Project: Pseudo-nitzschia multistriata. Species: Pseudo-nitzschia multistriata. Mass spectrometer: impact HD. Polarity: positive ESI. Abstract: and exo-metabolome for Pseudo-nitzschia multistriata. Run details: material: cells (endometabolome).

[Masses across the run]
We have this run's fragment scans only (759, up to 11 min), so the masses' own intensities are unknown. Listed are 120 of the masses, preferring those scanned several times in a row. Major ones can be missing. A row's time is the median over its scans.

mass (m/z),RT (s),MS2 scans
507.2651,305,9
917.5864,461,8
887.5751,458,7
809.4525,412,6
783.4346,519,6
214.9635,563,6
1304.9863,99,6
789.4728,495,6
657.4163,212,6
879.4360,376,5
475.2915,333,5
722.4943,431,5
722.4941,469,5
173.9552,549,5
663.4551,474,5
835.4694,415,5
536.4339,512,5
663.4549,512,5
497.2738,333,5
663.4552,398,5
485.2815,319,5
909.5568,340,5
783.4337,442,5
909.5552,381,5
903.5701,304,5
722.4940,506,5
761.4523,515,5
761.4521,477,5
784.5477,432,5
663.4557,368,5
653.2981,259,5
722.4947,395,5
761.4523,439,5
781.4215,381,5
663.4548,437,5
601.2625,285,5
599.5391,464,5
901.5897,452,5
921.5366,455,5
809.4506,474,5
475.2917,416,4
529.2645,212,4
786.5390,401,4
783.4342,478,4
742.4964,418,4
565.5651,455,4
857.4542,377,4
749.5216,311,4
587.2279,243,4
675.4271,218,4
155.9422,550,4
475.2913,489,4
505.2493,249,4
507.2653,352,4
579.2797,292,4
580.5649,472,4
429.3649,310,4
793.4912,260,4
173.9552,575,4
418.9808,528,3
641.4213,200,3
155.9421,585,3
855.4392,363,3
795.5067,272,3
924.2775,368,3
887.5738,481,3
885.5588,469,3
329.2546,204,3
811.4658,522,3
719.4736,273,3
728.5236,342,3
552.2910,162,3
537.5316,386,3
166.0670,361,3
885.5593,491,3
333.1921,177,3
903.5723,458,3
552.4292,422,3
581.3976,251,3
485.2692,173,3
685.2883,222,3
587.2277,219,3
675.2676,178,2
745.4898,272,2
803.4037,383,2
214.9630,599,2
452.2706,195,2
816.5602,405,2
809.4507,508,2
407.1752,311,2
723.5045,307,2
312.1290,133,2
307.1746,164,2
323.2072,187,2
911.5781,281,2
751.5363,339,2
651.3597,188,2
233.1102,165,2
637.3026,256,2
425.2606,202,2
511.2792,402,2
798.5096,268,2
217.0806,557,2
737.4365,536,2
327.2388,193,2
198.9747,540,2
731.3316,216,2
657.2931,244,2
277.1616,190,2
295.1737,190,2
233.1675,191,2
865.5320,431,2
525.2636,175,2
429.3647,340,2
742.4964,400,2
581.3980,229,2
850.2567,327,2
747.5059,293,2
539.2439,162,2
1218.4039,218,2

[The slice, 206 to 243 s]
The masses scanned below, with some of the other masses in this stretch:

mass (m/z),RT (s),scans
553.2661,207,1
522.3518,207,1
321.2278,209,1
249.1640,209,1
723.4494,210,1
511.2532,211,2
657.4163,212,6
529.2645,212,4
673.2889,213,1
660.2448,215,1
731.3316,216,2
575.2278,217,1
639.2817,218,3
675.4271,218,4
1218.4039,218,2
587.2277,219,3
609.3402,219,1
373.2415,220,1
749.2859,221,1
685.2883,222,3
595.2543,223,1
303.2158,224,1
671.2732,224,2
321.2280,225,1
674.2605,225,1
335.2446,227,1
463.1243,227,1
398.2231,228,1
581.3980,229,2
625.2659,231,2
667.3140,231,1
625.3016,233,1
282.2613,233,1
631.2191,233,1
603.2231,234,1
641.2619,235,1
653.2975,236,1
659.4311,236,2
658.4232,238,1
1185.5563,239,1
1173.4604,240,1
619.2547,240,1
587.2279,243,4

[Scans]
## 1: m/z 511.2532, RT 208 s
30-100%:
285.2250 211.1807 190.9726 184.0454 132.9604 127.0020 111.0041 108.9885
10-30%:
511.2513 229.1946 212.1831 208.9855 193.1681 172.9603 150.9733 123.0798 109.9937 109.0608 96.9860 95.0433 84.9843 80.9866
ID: By mass alone: 127.0020 C5H3O4+.

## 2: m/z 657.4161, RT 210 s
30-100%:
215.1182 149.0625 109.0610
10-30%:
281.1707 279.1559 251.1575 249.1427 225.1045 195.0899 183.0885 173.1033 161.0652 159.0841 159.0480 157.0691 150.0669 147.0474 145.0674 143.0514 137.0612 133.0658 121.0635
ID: By mass alone: 173.1033 C6H13N4O2+.

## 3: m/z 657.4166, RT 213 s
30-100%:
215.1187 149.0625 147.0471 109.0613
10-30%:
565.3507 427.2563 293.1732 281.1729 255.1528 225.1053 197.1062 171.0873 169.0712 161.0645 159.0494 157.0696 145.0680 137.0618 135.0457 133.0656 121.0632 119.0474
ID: By mass alone: 171.0873 C6H11N4O2+.

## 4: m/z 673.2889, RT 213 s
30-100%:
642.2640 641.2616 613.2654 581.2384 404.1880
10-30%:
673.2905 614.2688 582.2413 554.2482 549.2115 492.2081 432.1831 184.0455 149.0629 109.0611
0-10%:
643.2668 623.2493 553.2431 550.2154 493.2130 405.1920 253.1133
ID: C36H41N4O9+; most likely C36H40N4O9 as [M+H]+. No structure assigned. Confidence 0.82.
Peak assignments: 109.0611: C2H9N2O3+ | 184.0455: C4H10NO7+ | 253.1133: C7H17N4O6+ | 404.1880: C28H24N2O+• | 432.1831: C29H24N2O2+• | 492.2081: C34H26N3O+ | 549.2115: C31H33O9+ | 554.2482: C29H36N3O8+ | 581.2384: C33H33N4O6+ | 613.2654: C34H37N4O7+ | 623.2493: C35H35N4O7+ | 641.2616: C35H37N4O8+ | 673.2905: C36H41N4O9+ (precursor)

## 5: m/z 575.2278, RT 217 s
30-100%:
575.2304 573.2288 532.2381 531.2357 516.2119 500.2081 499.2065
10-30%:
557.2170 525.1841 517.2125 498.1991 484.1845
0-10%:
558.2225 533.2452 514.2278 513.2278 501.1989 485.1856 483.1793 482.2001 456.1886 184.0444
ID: Precursor loses H2O to 557.2170, CO2 to 531.2357.

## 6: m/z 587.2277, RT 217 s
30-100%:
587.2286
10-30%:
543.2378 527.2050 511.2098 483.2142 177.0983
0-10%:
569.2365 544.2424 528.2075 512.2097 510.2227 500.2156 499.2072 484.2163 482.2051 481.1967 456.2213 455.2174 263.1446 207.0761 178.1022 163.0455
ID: Precursor loses CO2 to 543.2378, C2H4O2 to 527.2050.

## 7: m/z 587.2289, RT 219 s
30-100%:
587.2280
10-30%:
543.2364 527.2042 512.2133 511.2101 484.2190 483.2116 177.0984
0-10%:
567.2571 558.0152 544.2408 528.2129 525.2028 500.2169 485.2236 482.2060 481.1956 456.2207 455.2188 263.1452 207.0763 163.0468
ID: No annotation.

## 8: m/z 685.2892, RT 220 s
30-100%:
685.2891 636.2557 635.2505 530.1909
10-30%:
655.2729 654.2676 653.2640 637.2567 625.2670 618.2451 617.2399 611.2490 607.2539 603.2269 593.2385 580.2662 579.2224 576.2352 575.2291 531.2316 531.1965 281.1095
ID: C37H41N4O9+; most likely C37H40N4O9 as [M+H]+. No structure assigned. Confidence 0.76.
Peak assignments: 281.1095: C8H17N4O7+ | 530.1909: C29H28N3O7+ | 579.2224: C33H31N4O6+ | 580.2662: C31H38N3O8+ | 593.2385: C34H33N4O6+ | 607.2539: C35H35N4O6+ | 611.2490: C34H35N4O7+ | 617.2399: C36H33N4O6+ | 635.2505: C36H35N4O7+ | 636.2557: C36H36N4O7+• | 654.2676: C36H38N4O8+• | 685.2891: C37H41N4O9+ (precursor)

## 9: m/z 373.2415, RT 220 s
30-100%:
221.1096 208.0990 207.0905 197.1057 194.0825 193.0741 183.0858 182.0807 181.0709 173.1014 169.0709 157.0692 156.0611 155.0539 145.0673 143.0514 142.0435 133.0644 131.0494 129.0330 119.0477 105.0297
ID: By mass alone: 133.0644 C9H9O+, 129.0330 C9H5O+.

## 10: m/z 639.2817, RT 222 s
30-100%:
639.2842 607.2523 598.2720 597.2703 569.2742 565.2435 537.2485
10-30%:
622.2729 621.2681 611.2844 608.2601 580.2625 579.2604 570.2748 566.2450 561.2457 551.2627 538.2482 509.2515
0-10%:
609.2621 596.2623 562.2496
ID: C36H39N4O7+; most likely C36H38N4O7 as [M+H]+. No structure assigned. Confidence 0.72. Class: Tetrapyrroles and derivatives. This scan alone may not settle the call.
Candidates for C36H38N4O7 [M+H]+, with the chance of each: C=CC1=C(C)C(C=C2N=C(C3=c4[nH]c(=Cc5[nH]c(C=O)c(C)c5CC)c(C)c4C(=O)C3C(=O)OC)C(CCC(=O)OC)C2C)=NC1=O 0.14 | C=Cc1c2[nH]c(c1CO)C=C1NC(=C3c4[nH]c(c(C)c4C(=O)C3C(=O)OC)C=c3[nH]c(c(C=O)c3CC)=C2)C(CCC(=O)OC)C1C 0.05 | C=Cc1c2[nH]c(c1C)C=C1NC(=C3c4[nH]c(c(CO)c4C(=O)C3C(=O)OC)C=c3[nH]c(c(C=O)c3CC)=C2)C(CCC(=O)OC)C1C 0.03 | not listed 0.78
Peak assignments: 509.2515: C28H35N3O6+• | 537.2485: C32H33N4O4+ | 561.2457: C31H35N3O7+• | 565.2435: C33H33N4O5+ | 569.2742: C33H37N4O5+ | 579.2604: C34H35N4O5+ | 597.2703: C34H37N4O6+ | 611.2844: C35H39N4O6+ | 639.2842: C36H39N4O7+ (precursor)

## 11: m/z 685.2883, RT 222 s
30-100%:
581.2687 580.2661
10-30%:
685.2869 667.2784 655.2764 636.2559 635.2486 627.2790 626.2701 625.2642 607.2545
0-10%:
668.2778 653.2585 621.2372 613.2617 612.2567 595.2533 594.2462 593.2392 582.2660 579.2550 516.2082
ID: C37H41N4O9+; most likely C37H40N4O9 as [M+H]+. No structure assigned. Confidence 0.78.
Peak assignments: 580.2661: C31H38N3O8+ | 593.2392: C34H33N4O6+ | 594.2462: C31H36N3O9+ | 595.2533: C34H35N4O6+ | 607.2545: C35H35N4O6+ | 625.2642: C35H37N4O7+ | 635.2486: C36H35N4O7+ | 636.2559: C36H36N4O7+• | 653.2585: C36H37N4O8+ | 655.2764: C36H39N4O8+ | 667.2784: C37H39N4O8+ | 685.2869: C37H41N4O9+ (precursor)

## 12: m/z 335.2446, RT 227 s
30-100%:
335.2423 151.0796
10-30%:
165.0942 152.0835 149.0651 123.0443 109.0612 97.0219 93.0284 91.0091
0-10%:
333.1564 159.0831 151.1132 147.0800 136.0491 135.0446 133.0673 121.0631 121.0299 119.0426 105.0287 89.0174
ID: By mass alone: 123.0443 C7H7O2+.

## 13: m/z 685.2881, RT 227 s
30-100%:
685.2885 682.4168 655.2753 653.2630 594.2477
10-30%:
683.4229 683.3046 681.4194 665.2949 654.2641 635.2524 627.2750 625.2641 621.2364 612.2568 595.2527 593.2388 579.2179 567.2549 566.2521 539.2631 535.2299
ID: Ion formula probably C37H41N4O9+. This scan alone may not settle the call.

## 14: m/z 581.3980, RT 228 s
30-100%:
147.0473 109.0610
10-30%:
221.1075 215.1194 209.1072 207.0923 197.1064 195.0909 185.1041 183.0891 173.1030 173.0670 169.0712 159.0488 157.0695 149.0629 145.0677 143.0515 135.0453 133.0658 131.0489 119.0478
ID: By mass alone: 173.1030 C6H13N4O2+.

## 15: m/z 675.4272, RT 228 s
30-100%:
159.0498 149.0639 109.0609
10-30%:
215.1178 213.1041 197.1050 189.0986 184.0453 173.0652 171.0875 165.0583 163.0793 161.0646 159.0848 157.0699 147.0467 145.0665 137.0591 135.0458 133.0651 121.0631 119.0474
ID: By mass alone: 171.0875 C6H11N4O2+.

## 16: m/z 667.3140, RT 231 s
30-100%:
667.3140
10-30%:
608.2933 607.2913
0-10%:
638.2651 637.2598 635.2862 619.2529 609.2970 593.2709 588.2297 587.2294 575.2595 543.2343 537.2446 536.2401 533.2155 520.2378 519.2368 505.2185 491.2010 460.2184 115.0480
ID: Ion formula probably C38H43N4O7+. Confidence 0.62.
Peak assignments: 491.2010: C36H27O2+ | 519.2368: C31H35O7+ | 533.2155: C29H31N3O7+• | 536.2401: C29H34N3O7+ | 587.2294: C35H31N4O5+ | 607.2913: C36H39N4O5+ | 635.2862: C37H39N4O6+ | 667.3140: C38H43N4O7+ (precursor)

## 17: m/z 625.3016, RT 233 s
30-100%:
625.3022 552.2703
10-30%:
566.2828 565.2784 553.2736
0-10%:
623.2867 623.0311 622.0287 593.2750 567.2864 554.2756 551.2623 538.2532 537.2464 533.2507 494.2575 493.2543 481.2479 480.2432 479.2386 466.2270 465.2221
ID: Ion formula probably C36H41N4O6+. This scan alone may not settle the call.

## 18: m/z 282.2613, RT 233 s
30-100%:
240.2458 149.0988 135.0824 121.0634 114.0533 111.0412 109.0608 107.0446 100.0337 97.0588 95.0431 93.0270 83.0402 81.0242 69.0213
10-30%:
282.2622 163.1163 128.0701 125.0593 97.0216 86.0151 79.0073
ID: Unassigned.

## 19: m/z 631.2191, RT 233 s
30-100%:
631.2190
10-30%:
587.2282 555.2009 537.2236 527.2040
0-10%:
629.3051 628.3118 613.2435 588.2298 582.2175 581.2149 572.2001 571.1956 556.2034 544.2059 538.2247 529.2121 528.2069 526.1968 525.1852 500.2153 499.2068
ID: C36H31N4O7+; most likely C36H30N4O7 as [M+H]+. No structure assigned.

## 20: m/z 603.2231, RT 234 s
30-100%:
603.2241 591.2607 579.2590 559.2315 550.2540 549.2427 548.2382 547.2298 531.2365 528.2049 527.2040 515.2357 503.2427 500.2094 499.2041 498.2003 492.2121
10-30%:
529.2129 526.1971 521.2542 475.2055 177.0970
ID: Precursor loses CO2 to 559.2315.

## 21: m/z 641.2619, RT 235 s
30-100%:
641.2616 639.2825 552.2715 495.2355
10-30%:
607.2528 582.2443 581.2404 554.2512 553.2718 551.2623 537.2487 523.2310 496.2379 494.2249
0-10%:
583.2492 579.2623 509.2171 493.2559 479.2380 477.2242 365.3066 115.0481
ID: Precursor loses C2H4O2 to 581.2404, C5H8O4 to 509.2171.

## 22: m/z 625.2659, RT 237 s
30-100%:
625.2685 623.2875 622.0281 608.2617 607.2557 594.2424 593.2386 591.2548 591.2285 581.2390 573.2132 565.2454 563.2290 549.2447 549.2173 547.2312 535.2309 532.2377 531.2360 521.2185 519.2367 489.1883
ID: C35H37N4O7+; most likely C35H36N4O7 as [M+H]+. No structure assigned. This scan alone may not settle the call. Confidence 0.72.
Peak assignments: 489.1883: C27H27N3O6+• | 519.2367: C31H35O7+ | 521.2185: C31H29N4O4+ | 535.2309: C29H33N3O7+• | 547.2312: C30H33N3O7+• | 563.2290: C33H31N4O5+ | 565.2454: C33H33N4O5+ | 573.2132: C34H29N4O5+ | 581.2390: C33H33N4O6+ | 593.2386: C34H33N4O6+ | 607.2557: C35H35N4O6+ | 608.2617: C35H36N4O6+• | 625.2685: C35H37N4O7+ (precursor)

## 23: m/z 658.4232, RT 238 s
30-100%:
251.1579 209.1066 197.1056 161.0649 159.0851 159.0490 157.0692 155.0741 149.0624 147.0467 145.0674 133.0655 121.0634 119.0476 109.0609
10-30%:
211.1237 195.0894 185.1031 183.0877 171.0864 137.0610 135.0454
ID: Not annotated.

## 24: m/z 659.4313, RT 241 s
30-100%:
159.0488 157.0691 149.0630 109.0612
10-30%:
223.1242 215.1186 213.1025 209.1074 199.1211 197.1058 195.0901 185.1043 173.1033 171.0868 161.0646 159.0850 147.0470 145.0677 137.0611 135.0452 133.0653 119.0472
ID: By mass alone: 173.1033 C6H13N4O2+.

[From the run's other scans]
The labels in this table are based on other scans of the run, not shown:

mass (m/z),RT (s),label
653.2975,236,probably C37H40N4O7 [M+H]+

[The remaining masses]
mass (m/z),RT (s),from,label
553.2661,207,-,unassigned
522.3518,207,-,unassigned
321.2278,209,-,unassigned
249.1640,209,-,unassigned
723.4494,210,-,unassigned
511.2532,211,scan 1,unassigned
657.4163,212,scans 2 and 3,unassigned
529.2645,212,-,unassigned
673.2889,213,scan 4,probably C36H40N4O9 [M+H]+
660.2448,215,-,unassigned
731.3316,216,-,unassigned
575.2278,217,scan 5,unassigned
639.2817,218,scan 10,probably C36H38N4O7 [M+H]+
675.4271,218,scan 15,unassigned
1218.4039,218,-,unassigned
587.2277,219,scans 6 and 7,unassigned
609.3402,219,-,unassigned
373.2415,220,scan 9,unassigned
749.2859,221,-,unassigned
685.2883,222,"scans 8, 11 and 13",probably C37H40N4O9 [M+H]+
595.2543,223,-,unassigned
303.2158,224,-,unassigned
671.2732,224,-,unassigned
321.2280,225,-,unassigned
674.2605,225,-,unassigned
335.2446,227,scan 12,unassigned
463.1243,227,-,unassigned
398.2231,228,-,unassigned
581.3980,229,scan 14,unassigned
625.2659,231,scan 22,probably C35H36N4O7 [M+H]+
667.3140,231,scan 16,tentatively C38H43N4O7+
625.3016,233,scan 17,tentatively C36H41N4O6+
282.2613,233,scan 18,unassigned
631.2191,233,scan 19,probably C36H30N4O7 [M+H]+
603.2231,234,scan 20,unassigned
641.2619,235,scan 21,unassigned
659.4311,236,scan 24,unassigned
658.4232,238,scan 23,unassigned
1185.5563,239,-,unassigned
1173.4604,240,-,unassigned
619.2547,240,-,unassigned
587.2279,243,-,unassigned